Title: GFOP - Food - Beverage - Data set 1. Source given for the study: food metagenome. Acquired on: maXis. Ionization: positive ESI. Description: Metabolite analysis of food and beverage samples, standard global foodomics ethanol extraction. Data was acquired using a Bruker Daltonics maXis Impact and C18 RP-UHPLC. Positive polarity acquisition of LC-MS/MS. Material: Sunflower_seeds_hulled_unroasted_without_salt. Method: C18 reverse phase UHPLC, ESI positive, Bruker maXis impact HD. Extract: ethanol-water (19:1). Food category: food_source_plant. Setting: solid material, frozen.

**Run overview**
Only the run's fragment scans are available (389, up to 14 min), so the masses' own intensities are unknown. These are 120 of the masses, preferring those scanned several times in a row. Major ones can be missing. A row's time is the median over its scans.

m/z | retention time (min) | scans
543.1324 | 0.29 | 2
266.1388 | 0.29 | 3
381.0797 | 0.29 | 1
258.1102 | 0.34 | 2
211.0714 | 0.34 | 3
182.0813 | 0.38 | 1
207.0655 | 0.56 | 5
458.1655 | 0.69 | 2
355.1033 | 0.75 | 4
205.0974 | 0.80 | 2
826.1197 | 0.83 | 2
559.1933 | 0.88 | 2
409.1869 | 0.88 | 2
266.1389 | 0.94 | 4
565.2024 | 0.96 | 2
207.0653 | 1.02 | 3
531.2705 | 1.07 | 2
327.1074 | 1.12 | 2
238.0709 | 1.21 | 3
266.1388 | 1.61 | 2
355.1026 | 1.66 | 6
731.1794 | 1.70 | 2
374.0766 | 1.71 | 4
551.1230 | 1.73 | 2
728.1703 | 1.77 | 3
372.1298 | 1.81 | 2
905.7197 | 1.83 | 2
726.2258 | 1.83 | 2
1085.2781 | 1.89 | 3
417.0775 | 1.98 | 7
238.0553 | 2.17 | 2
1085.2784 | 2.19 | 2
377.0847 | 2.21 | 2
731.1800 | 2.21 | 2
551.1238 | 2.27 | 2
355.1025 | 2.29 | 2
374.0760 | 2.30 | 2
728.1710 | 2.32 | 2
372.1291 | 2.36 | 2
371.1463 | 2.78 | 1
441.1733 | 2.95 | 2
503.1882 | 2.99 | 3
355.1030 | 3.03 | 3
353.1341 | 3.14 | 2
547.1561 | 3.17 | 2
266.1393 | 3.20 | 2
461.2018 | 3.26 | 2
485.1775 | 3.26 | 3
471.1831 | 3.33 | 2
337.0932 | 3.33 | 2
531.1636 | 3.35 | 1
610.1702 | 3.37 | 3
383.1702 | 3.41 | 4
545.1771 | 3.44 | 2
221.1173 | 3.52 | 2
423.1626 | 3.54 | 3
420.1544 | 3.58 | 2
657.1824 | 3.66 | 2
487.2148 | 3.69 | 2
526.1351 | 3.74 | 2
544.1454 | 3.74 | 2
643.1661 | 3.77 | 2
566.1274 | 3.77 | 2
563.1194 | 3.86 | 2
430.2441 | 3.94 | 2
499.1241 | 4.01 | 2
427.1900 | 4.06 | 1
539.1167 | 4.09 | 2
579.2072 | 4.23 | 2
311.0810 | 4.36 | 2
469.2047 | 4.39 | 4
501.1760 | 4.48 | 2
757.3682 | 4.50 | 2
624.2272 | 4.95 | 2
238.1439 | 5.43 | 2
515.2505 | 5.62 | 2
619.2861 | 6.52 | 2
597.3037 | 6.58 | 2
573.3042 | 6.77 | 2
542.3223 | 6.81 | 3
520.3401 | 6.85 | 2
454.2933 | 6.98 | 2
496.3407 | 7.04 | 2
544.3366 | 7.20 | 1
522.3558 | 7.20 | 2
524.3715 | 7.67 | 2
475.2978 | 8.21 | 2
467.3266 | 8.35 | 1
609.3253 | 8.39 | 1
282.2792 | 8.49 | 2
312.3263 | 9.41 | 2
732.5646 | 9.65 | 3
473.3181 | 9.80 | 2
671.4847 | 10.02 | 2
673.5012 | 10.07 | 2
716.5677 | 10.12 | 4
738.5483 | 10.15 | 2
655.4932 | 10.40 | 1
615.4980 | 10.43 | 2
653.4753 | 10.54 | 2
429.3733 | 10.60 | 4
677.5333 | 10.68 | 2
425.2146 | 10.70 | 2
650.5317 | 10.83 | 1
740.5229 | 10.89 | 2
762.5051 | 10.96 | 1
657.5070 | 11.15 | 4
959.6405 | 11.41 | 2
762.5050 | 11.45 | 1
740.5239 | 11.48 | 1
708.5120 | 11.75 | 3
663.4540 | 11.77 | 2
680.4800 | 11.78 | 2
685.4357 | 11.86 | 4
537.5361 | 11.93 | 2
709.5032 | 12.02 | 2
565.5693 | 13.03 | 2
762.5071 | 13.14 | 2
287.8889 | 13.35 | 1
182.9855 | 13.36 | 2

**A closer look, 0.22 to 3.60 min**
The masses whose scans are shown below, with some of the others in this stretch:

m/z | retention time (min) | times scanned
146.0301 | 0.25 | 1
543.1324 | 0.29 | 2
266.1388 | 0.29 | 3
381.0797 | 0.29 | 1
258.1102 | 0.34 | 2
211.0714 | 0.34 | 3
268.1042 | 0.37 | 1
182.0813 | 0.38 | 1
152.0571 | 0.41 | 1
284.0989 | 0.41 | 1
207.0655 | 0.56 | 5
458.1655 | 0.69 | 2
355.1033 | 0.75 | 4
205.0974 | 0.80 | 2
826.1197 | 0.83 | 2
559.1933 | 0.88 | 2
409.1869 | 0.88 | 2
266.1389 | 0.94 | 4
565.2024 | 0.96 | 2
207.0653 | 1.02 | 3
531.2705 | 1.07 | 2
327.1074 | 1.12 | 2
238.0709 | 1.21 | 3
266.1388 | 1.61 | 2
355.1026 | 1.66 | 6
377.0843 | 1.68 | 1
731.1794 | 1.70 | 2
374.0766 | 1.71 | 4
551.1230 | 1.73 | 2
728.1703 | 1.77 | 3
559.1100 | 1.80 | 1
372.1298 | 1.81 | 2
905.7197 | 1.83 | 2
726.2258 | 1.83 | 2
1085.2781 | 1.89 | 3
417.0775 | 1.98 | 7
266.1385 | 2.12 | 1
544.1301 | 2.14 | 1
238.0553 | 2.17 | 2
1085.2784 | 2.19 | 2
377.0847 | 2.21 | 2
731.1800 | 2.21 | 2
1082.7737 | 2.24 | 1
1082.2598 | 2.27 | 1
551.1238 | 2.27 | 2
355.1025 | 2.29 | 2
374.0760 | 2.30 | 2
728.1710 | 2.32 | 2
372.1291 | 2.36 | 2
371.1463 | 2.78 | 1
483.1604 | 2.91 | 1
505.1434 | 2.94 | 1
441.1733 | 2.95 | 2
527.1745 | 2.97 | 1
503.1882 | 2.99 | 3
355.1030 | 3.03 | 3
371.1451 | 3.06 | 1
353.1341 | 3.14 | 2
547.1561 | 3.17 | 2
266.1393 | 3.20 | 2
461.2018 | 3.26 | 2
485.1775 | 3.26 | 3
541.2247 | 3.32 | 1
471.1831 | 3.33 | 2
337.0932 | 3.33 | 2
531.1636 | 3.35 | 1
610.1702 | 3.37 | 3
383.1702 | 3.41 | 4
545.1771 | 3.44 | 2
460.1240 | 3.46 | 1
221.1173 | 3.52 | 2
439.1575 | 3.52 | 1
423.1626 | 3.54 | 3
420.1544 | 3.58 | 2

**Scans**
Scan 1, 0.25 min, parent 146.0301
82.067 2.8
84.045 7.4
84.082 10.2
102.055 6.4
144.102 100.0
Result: No confident formula. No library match.

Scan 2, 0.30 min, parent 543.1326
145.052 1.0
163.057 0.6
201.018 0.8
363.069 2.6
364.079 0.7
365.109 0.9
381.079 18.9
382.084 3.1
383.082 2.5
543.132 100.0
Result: C21H28NaO15+; most likely C21H28O15 as [M+Na]+. No structure assigned. Estimated probability 0.93.

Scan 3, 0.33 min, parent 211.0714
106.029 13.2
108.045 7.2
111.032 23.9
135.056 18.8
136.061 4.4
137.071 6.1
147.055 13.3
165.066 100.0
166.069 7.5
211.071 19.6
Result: Losses from the precursor: CH2O2 to 165.066, CH2O2 + H2O to 147.055. Fragments: 165.066 C8H9N2O2+, 147.055 C8H7N2O+, 135.056 C7H7N2O+. [M+H]+ of C9H10N2O4; best candidate, uncertain: 2-hydroxy-3-(pyridine-3-carbonylamino)propanoic acid, O=C(NCC(O)C(=O)O)c1cccnc1. Estimated probability 0.66.
Chance of each structure for C9H10N2O4 [M+H]+: 2-hydroxy-3-(pyridine-3-carbonylamino)propanoic acid, O=C(NCC(O)C(=O)O)c1cccnc1, p=0.66; none of these, p=0.34

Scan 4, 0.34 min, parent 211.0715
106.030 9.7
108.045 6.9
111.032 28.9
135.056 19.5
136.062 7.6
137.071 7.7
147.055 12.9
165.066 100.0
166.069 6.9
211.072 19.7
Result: Losses from the precursor: CH2O2 to 165.066, CH2O2 + H2O to 147.055. [M+H]+ of C9H10N2O4; best candidate, uncertain: 2-hydroxy-3-(pyridine-3-carbonylamino)propanoic acid, O=C(NCC(O)C(=O)O)c1cccnc1. Estimated probability 0.66. Likely class: Pyridines and derivatives.
Chance of each structure for C9H10N2O4 [M+H]+: 2-hydroxy-3-(pyridine-3-carbonylamino)propanoic acid, O=C(NCC(O)C(=O)O)c1cccnc1, p=0.66; none of these, p=0.34

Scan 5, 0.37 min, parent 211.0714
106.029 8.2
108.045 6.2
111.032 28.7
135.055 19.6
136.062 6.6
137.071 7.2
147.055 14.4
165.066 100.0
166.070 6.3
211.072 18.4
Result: Losses from the precursor: CH2O2 to 165.066, CH2O2 + H2O to 147.055. [M+H]+ of C9H10N2O4; best candidate, uncertain: 2-hydroxy-3-(pyridine-3-carbonylamino)propanoic acid, O=C(NCC(O)C(=O)O)c1cccnc1. Estimated probability 0.66. Likely class: Pyridines and derivatives.
Chance of each structure for C9H10N2O4 [M+H]+: 2-hydroxy-3-(pyridine-3-carbonylamino)propanoic acid, O=C(NCC(O)C(=O)O)c1cccnc1, p=0.66; none of these, p=0.34

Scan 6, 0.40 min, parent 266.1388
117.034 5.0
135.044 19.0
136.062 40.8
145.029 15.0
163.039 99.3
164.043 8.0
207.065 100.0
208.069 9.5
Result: Losses from the precursor: C3H9N to 207.065. [M]+ of C14H20NO4; best candidate, uncertain: Caffeoylcholine, C[N+](C)(C)CCOC(=O)C=Cc1ccc(O)c(O)c1. Estimated probability 0.69.
Chance of each structure for C14H20NO4 [M]+: Caffeoylcholine, C[N+](C)(C)CCOC(=O)C=Cc1ccc(O)c(O)c1, p=0.69; none of these, p=0.31

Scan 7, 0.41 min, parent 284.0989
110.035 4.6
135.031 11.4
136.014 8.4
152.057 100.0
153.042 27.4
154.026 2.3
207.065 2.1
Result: C10H14N5O5+; most likely C10H13N5O5 as [M+H]+. No structure assigned. Estimated probability 0.99. Likely class: Purine nucleosides.
Chance of each structure for C10H13N5O5 [M+H]+: Guanosine, Nc1nc2c(ncn2C2OC(CO)C(O)C2O)c(=O)[nH]1, p=0.43; none of these, p=0.57

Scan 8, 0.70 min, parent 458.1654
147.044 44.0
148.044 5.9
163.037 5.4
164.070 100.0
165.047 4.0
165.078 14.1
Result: Composition C20H28NO11+; not identified further. Estimated probability 0.98. Likely class: Cinnamic acids and derivatives.

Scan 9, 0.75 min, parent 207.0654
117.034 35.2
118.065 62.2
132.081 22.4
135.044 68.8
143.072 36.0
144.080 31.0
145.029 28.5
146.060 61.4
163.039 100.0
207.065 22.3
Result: [M+H-H2O]+ of C11H12O5; best candidate, uncertain: 2-hydroxyethyl (E)-3-(3,4-dihydroxyphenyl)prop-2-enoate, O=C(C=Cc1ccc(O)c(O)c1)OCCO.

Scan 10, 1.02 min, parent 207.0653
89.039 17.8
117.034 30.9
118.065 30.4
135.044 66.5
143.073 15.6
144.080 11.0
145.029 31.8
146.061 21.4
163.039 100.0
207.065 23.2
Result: C11H11O4+; most likely C11H12O5 as [M+H-H2O]+. No structure assigned. This scan alone may not settle the call. Estimated probability 0.79.
Chance of each structure: 2-hydroxyethyl (E)-3-(3,4-dihydroxyphenyl)prop-2-enoate, O=C(C=Cc1ccc(O)c(O)c1)OCCO as [M+H-H2O]+, p=0.37; Vinyl caffeate, C=COC(=O)C=Cc1ccc(O)c(O)c1 as [M+H]+, p=0.04; none of these, p=0.59

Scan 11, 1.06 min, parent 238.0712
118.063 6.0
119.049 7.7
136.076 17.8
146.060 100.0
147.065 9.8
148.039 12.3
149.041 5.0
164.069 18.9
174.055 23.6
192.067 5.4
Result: Fragment formulas: 174.055 C10H8NO2+, 146.060 C9H8NO+. C11H12NO5+; most likely C11H11NO5 as [M+H]+. No structure assigned. Estimated probability 0.97.

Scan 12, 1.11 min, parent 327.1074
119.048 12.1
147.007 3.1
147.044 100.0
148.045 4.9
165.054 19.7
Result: Losses from the precursor: C6H10O5 to 165.054, C6H12O6 to 147.044. Assigned product ions: 165.054 C9H9O3+, 147.044 C9H7O2+. [M+H]+ of C15H18O8; probably Coumaroyl Hexoside, O=C(C=Cc1ccc(O)cc1)OC1OC(CO)C(O)C(O)C1O or a near isomer. Estimated probability 0.80. Likely class: Cinnamic acids and derivatives.
Chance of each structure for C15H18O8 [M+H]+: Coumaroyl Hexoside, O=C(C=Cc1ccc(O)cc1)OC1OC(CO)C(O)C(O)C1O, p=0.29; O=C(O)C=Cc1ccc(OC2OC(CO)C(O)C(O)C2O)cc1, p=0.07; O=C(C=Cc1ccccc1O)OC1OC(CO)C(O)C(O)C1O, p=0.04; O=C(C=Cc1ccc(O)cc1)OCC1OC(O)C(O)C(O)C1O, p=0.03; O=c1ccc2c(o1)CC(OC1OC(CO)C(O)C(O)C1O)C=C2, p=0.03; none of these, p=0.54

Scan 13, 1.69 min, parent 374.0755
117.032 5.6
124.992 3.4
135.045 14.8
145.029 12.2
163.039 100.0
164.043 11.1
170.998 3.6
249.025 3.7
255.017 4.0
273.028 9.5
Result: No confident formula. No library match.

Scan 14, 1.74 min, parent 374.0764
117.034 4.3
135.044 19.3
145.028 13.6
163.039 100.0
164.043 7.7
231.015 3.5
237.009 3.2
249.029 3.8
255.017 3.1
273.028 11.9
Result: No confident formula. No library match.

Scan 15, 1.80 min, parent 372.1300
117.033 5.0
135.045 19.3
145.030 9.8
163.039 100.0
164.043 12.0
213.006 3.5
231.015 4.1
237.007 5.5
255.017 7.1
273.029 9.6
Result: Tentative composition C16H22NO9+. Another ion of the same compound would help confirm this. Estimated probability 0.51.

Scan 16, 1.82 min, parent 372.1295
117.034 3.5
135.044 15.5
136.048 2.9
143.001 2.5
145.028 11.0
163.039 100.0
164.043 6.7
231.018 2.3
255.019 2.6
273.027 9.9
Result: Fragment formulas: 145.028 C9H5O2+, 135.044 C8H7O2+. C16H22NO9+; most likely C16H18O9 as [M+NH4]+. No structure assigned. Estimated probability 0.97. Likely class: Cinnamic acids and derivatives.

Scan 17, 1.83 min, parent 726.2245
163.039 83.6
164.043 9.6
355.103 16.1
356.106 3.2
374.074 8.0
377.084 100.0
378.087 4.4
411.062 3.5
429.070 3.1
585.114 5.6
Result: Comes out with scan 16, and the two masses fit one molecule, C16H18O9, as [M+NH4]+ there and [2M+NH4]+ here. [2M+NH4]+ of C16H18O9; best candidate, uncertain: Chlorogenic Acid, O=C(C=Cc1ccc(O)c(O)c1)OC1CC(O)(C(=O)O)CC(O)C1O. Another ion of the same compound would help confirm this. Estimated probability 0.65.

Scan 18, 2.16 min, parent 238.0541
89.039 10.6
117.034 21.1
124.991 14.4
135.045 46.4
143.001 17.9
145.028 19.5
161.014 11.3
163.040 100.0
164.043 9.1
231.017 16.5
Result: Probably not a sample metabolite as such: calcium adduct ion, CaC7H18O4S+. Estimated probability 0.61.

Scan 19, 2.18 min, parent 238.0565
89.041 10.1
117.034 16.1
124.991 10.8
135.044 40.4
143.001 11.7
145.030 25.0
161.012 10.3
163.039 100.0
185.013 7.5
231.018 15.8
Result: Probably not a sample metabolite as such: calcium adduct ion, CaC7H18O4S+. Estimated probability 0.79.

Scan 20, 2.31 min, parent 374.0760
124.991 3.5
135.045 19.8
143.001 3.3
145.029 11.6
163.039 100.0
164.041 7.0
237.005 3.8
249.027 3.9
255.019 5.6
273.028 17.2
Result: No confident formula. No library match.

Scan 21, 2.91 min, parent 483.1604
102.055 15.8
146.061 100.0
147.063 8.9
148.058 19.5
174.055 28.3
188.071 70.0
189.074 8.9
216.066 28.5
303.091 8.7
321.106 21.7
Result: C21H27N2O11+; most likely C21H26N2O11 as [M+H]+. No structure assigned. Estimated probability 0.97.

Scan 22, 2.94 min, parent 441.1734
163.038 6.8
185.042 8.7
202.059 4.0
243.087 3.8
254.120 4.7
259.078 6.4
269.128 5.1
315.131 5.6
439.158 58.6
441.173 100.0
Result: Composition C19H30NaO10+; not identified further. This scan alone may not settle the call.

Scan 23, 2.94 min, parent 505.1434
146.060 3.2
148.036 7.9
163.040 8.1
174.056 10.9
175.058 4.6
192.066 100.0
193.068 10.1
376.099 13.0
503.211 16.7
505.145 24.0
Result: Elutes with scan 21, and the two masses fit one molecule, C21H26N2O11, as [M+H]+ there and [M+Na]+ here. So this ion is probably C21H26N2NaO11+.

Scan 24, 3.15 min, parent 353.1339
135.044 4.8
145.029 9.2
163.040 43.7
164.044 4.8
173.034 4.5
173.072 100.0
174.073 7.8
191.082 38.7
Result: Losses from the precursor: C6H10O5 to 191.082, C6H12O6 to 173.072. No confident formula. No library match.

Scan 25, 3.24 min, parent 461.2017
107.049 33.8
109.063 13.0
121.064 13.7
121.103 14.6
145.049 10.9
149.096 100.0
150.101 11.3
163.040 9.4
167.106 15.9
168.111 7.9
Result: Composition C21H33O11+; not identified further. Estimated probability 0.95.

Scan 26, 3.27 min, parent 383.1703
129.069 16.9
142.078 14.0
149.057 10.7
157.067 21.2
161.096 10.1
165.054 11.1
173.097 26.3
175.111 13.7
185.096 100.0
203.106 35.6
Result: Losses from the precursor: C6H12O6 to 203.106. Fragments: 203.106 C13H15O2+, 185.096 C13H13O+, 173.097 C12H13O+. Tentative composition C19H27O8+. Estimated probability 0.70.
Chance of each structure for C19H26O8 [M+H]+: Cc1cc2c(cc1CCOC1OC(CO)C(O)C(O)C1O)C(=O)C(C)C2O, p=0.21; none of these, p=0.79

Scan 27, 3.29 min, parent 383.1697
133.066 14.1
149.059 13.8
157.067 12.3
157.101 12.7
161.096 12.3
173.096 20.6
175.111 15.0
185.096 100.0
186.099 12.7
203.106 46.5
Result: Losses from the precursor: C6H12O6 to 203.106. Tentative composition C19H27O8+. Estimated probability 0.70.
Chance of each structure for C19H26O8 [M+H]+: Cc1cc2c(cc1CCOC1OC(CO)C(O)C(O)C1O)C(=O)C(C)C2O, p=0.21; none of these, p=0.79

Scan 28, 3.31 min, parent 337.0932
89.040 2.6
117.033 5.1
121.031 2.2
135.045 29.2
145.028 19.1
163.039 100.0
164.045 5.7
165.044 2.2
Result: C16H17O8+; most likely C16H16O8 as [M+H]+. No structure assigned. Estimated probability 0.81. Likely class: Cinnamic acids and derivatives.
Chance of each structure for C16H16O8 [M+H]+: Dactylifric acid, O=C(C=Cc1ccc(O)c(O)c1)OC1C=C(C(=O)O)CC(O)C1O, p=0.14; 3-Caffeoylquinic acid lactone, O=C(C=Cc1ccc(O)c(O)c1)OC1CC2(O)CC(OC2=O)C1O, p=0.09; 4-o-caffeoylshikimic acid, O=C(C=Cc1ccc(O)c(O)c1)OC1C(O)C=C(C(=O)O)CC1O, p=0.07; O=C(C=Cc1ccc(O)c(O)c1)OC12CC(O)C(O)C(C1)OC2=O, p=0.05; none of these, p=0.65

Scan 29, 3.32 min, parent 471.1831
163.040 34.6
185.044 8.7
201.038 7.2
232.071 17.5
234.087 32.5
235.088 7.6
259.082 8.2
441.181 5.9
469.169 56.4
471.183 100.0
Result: C20H32NaO11+; most likely C20H32O11 as [M+Na]+. No structure assigned. This scan alone may not settle the call. Estimated probability 0.83.
Chance of each structure for C20H32O11 [M+Na]+: COc1cc(CCCO)cc(OC)c1OC(CO)COC1OC(CO)C(O)C(O)C1O (in silico), p=0.15; COc1cc(OC(CO)COC2OC(CO)C(O)C(O)C2O)c(OC)cc1CCCO, p=0.10; none of these, p=0.75

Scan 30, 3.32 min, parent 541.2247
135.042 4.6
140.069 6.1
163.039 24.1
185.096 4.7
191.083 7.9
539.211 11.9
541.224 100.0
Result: Tentative composition C24H38NaO12+. This scan alone may not settle the call. Estimated probability 0.58.

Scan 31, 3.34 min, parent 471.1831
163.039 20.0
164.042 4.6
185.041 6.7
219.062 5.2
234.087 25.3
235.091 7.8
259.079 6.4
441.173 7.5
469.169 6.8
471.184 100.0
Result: Losses from the precursor: CH2O to 441.173. C20H32NaO11+; most likely C20H32O11 as [M+Na]+. No structure assigned. This scan alone may not settle the call. Estimated probability 0.88.
Chance of each structure for C20H32O11 [M+Na]+: COc1cc(CCCO)cc(OC)c1OC(CO)COC1OC(CO)C(O)C(O)C1O (in silico), p=0.15; COc1cc(OC(CO)COC2OC(CO)C(O)C(O)C2O)c(OC)cc1CCCO, p=0.10; none of these, p=0.75

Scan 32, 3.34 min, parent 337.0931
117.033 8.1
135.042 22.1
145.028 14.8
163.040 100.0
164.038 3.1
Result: C16H17O8+; most likely C16H16O8 as [M+H]+. No structure assigned. Estimated probability 0.81. Likely class: Cinnamic acids and derivatives.
Chance of each structure for C16H16O8 [M+H]+: Dactylifric acid, O=C(C=Cc1ccc(O)c(O)c1)OC1C=C(C(=O)O)CC(O)C1O, p=0.14; 3-Caffeoylquinic acid lactone, O=C(C=Cc1ccc(O)c(O)c1)OC1CC2(O)CC(OC2=O)C1O, p=0.09; 4-o-caffeoylshikimic acid, O=C(C=Cc1ccc(O)c(O)c1)OC1C(O)C=C(C(=O)O)CC1O, p=0.07; O=C(C=Cc1ccc(O)c(O)c1)OC12CC(O)C(O)C(C1)OC2=O, p=0.05; none of these, p=0.65

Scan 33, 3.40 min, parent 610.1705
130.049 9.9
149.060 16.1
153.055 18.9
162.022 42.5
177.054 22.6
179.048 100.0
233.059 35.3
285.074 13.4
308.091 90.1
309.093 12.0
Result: Fragments: 285.074 C20H13S+, 179.048 C5H11N2O3S+, 177.054 C10H9O3+, 162.022 C5H8NO3S+, 153.055 C8H9O3+, 149.060 C9H9O2+. Composition C26H32N3O12S+; not identified further. Estimated probability 0.98. Likely class: Carboxylic acids and derivatives.

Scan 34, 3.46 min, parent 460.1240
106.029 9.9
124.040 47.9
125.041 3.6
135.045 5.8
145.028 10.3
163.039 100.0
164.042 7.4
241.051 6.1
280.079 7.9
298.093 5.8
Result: C22H22NO10+; most likely C22H21NO10 as [M+H]+. No structure assigned. Estimated probability 0.86. Likely class: Organooxygen compounds.

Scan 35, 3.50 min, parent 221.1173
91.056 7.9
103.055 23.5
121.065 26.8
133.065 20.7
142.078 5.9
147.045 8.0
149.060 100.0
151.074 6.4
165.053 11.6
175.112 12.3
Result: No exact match. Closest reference: 1-[3-hydroxy-2-(2-hydroxypropan-2-yl)-2,3-dihydro-1-benzofuran-5-yl]ethanone, CC(=O)c1ccc2c(c1)C(O)C(C(C)(C)O)O2 ([M+H]+ 237.1121), shifted by -15.9949 (-O). (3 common, 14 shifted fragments) Formula C13H16O3, [M+H]+. Treat the relationship as a lead only.

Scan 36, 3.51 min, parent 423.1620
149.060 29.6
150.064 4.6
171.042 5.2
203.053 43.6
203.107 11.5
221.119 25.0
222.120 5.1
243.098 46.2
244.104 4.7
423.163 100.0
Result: Losses from the precursor: C6H12O6 to 243.098. Composition C19H28NaO9+; not identified further. Estimated probability 0.93.

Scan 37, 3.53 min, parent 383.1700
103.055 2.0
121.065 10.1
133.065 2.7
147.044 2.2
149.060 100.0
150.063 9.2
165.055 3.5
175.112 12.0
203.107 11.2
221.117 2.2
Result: Fragment formulas: 203.107 C13H15O2+, 175.112 C12H15O+, 149.060 C9H9O2+, 121.065 C8H9O+. Composition C19H27O8+; not identified further. Estimated probability 0.96.

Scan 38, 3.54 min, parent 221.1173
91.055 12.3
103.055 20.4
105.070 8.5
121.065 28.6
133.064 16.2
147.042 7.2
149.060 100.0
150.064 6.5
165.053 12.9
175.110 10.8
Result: Tentative composition C13H17O3+. Another ion of the same compound would help confirm this. Estimated probability 0.81.

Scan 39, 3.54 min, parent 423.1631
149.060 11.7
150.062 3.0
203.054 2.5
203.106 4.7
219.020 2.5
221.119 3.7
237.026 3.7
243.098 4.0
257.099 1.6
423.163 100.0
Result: Composition C19H28NaO9+; not identified further. This scan alone may not settle the call.

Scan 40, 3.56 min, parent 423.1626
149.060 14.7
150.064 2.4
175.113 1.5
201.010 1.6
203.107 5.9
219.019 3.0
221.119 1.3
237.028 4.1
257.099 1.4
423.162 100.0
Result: Composition C19H28NaO9+; not identified further. This scan alone may not settle the call. Estimated probability 0.91.

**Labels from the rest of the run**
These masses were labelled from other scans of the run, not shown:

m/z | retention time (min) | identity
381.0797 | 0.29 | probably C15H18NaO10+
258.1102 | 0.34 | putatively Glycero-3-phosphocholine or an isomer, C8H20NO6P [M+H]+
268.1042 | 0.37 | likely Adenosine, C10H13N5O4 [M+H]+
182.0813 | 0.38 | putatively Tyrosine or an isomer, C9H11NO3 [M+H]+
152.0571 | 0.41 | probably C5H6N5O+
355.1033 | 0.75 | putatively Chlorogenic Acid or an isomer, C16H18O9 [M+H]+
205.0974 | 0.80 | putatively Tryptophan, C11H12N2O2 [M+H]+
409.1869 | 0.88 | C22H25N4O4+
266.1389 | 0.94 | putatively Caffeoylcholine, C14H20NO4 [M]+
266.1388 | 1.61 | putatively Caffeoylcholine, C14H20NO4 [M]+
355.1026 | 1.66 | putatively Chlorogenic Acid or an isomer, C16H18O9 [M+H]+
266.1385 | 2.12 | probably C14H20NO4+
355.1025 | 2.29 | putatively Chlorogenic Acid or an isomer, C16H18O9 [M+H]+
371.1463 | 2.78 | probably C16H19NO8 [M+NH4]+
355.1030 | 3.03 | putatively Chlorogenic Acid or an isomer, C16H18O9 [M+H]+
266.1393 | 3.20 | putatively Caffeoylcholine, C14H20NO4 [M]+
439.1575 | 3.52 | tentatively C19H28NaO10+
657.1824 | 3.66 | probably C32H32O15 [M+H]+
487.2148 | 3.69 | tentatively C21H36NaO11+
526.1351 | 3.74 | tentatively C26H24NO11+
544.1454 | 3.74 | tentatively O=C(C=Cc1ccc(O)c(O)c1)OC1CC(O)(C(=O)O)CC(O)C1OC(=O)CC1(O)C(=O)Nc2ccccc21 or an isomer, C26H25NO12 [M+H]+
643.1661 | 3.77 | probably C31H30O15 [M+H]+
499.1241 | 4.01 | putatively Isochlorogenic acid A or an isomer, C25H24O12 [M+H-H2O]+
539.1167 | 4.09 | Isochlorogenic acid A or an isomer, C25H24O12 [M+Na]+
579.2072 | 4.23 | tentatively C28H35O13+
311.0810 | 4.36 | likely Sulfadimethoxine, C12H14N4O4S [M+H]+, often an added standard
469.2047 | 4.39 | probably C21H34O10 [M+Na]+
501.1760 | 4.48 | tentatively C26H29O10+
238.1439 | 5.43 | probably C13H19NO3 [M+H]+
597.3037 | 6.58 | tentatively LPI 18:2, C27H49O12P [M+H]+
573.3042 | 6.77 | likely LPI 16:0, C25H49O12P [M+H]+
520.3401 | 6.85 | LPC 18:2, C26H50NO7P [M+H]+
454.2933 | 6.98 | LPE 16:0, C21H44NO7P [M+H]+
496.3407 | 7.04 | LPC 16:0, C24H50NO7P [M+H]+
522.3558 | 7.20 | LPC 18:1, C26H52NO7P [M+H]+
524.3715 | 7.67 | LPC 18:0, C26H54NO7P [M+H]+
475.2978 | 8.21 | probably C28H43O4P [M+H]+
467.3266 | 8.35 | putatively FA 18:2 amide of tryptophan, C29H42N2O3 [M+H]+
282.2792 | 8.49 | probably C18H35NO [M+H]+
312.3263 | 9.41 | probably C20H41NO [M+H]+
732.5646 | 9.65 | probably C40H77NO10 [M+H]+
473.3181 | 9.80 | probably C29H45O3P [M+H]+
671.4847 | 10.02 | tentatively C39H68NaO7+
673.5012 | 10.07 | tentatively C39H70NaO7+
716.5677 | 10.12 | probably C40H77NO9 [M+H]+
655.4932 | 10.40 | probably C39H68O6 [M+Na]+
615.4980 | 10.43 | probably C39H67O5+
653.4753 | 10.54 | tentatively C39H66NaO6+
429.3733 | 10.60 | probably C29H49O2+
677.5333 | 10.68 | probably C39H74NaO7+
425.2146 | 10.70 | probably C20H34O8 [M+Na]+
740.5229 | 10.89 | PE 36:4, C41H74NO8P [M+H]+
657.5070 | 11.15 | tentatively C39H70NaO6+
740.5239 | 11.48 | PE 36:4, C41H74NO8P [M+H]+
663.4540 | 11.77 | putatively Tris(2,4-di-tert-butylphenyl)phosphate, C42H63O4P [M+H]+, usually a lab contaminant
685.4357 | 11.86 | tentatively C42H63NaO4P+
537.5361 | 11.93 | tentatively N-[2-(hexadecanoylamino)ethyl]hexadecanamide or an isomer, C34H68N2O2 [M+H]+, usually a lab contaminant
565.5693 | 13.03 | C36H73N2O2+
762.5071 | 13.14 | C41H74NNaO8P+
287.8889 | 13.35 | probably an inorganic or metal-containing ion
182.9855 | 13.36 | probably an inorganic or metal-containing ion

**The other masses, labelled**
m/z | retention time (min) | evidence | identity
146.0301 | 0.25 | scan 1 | not assigned
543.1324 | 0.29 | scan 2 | probably C21H28O15 [M+Na]+
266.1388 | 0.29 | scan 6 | tentatively Caffeoylcholine, C14H20NO4 [M]+
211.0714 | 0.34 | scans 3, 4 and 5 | tentatively 2-hydroxy-3-(pyridine-3-carbonylamino)propanoic acid, C9H10N2O4 [M+H]+
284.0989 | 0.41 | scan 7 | probably C10H13N5O5 [M+H]+
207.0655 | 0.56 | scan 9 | tentatively 2-hydroxyethyl (E)-3-(3,4-dihydroxyphenyl)prop-2-enoate, C11H12O5 [M+H-H2O]+
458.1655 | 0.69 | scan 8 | C20H28NO11+
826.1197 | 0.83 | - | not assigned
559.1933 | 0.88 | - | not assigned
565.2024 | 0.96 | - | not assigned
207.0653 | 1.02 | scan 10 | probably C11H12O5 [M+H-H2O]+
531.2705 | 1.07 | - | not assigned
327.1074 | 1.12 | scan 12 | likely Coumaroyl Hexoside or an isomer, C15H18O8 [M+H]+
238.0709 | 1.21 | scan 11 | probably C11H11NO5 [M+H]+
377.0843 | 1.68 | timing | probably [M+Na]+ of the molecule that gives 355.1026 (putatively Chlorogenic Acid or an isomer)
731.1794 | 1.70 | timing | probably [2M+Na]+ of the molecule that gives 355.1026 (putatively Chlorogenic Acid or an isomer)
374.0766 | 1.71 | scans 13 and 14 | not assigned
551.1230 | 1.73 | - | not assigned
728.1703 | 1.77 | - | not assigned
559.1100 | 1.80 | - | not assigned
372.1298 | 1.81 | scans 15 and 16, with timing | probably [M+NH4]+ of the molecule that gives 726.2258 (tentatively Chlorogenic Acid)
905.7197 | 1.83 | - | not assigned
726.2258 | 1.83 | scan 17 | tentatively Chlorogenic Acid, C16H18O9 [2M+NH4]+
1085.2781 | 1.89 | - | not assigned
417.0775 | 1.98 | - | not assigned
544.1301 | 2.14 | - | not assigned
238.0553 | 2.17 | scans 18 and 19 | probably a calcium adduct ion
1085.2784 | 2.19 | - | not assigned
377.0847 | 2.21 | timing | probably [M+Na]+ of the molecule that gives 355.1025 (putatively Chlorogenic Acid or an isomer)
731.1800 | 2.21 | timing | probably [2M+Na]+ of the molecule that gives 355.1025 (putatively Chlorogenic Acid or an isomer)
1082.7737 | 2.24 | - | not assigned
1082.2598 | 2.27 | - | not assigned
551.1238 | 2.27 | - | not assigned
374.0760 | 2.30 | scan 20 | not assigned
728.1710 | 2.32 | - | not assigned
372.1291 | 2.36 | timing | probably [M+NH4]+ of the molecule that gives 355.1025 (putatively Chlorogenic Acid or an isomer)
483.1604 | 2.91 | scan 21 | probably C21H26N2O11 [M+H]+
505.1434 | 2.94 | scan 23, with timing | probably [M+Na]+ of the molecule that gives 483.1604 (C21H26N2O11)
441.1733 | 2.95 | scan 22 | probably C19H30NaO10+
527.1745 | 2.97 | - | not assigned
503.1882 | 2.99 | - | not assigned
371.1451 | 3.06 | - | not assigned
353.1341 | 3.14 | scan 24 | not assigned
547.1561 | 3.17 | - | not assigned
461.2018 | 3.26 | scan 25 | C21H33O11+
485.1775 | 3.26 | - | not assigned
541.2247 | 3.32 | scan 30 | tentatively C24H38NaO12+
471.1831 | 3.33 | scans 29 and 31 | probably C20H32O11 [M+Na]+
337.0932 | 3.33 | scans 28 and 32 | probably C16H16O8 [M+H]+
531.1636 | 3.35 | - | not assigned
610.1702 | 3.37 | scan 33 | C26H32N3O12S+
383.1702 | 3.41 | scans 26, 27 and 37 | tentatively C19H27O8+
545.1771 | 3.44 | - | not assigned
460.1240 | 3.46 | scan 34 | probably C22H21NO10 [M+H]+
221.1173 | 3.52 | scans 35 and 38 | probably C13H16O3 [M+H]+
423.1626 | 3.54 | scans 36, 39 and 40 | C19H28NaO9+
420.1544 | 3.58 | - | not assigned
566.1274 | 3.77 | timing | probably [M+Na]+ of the molecule that gives 544.1454 (C26H25NO12)
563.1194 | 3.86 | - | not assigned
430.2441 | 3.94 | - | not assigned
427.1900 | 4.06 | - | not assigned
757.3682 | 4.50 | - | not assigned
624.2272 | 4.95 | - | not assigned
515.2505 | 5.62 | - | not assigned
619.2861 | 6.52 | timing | probably [M+Na]+ of the molecule that gives 597.3037 (tentatively LPI 18:2)
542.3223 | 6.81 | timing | probably [M+Na]+ of the molecule that gives 520.3401 (LPC 18:2)
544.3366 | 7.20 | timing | probably [M+Na]+ of the molecule that gives 522.3558 (LPC 18:1)
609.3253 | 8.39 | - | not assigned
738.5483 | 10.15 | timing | probably [M+Na]+ of the molecule that gives 716.5677 (C40H77NO9)
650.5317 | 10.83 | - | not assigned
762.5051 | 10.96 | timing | probably [M+Na]+ of the molecule that gives 740.5229 (PE 36:4)
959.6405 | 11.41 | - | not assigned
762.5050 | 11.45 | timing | probably [M+Na]+ of the molecule that gives 740.5239 (PE 36:4)
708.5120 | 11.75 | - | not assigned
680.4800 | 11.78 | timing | probably [M+NH4]+ of the molecule that gives 663.4540 (putatively Tris(2,4-di-tert-butylphenyl)phosphate), usually a lab contaminant
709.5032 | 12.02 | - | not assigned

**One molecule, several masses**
- At 1.66 min, 3 masses probably come from one molecule, putatively Chlorogenic Acid or an isomer (C16H18O9): 355.1026 [M+H]+, 377.0843 [M+Na]+ and 731.1794 [2M+Na]+.
- At 1.83 min, 2 masses probably come from one molecule, tentatively Chlorogenic Acid (C16H18O9): 726.2258 [2M+NH4]+ and 372.1298 [M+NH4]+.
- At 2.29 min, 4 masses probably come from one molecule, putatively Chlorogenic Acid or an isomer (C16H18O9): 355.1025 [M+H]+, 377.0847 [M+Na]+, 372.1291 [M+NH4]+ and 731.1800 [2M+Na]+.
- At 2.91 min, 2 masses probably come from one molecule, C21H26N2O11: 483.1604 [M+H]+ and 505.1434 [M+Na]+.
- At 3.74 min, 2 masses probably come from one molecule, tentatively O=C(C=Cc1ccc(O)c(O)c1)OC1CC(O)(C(=O)O)CC(O)C1OC(=O)CC1(O)C(=O)Nc2ccccc21 or an isomer (C26H25NO12): 544.1454 [M+H]+ and 566.1274 [M+Na]+.
- At 6.58 min, 2 masses probably come from one molecule, tentatively LPI 18:2 (C27H49O12P): 597.3037 [M+H]+ and 619.2861 [M+Na]+.
- At 6.85 min, 2 masses probably come from one molecule, LPC 18:2 (C26H50NO7P): 520.3401 [M+H]+ and 542.3223 [M+Na]+.
- At 7.20 min, 2 masses probably come from one molecule, LPC 18:1 (C26H52NO7P): 522.3558 [M+H]+ and 544.3366 [M+Na]+.
- At 10.12 min, 2 masses probably come from one molecule, C40H77NO9: 716.5677 [M+H]+ and 738.5483 [M+Na]+.
- At 10.89 min, 2 masses probably come from one molecule, PE 36:4 (C41H74NO8P): 740.5229 [M+H]+ and 762.5051 [M+Na]+.
- At 11.48 min, 2 masses probably come from one molecule, PE 36:4 (C41H74NO8P): 740.5239 [M+H]+ and 762.5050 [M+Na]+.
- At 11.77 min, 2 masses probably come from one molecule, putatively Tris(2,4-di-tert-butylphenyl)phosphate (C42H63O4P), usually a lab contaminant: 663.4540 [M+H]+ and 680.4800 [M+NH4]+.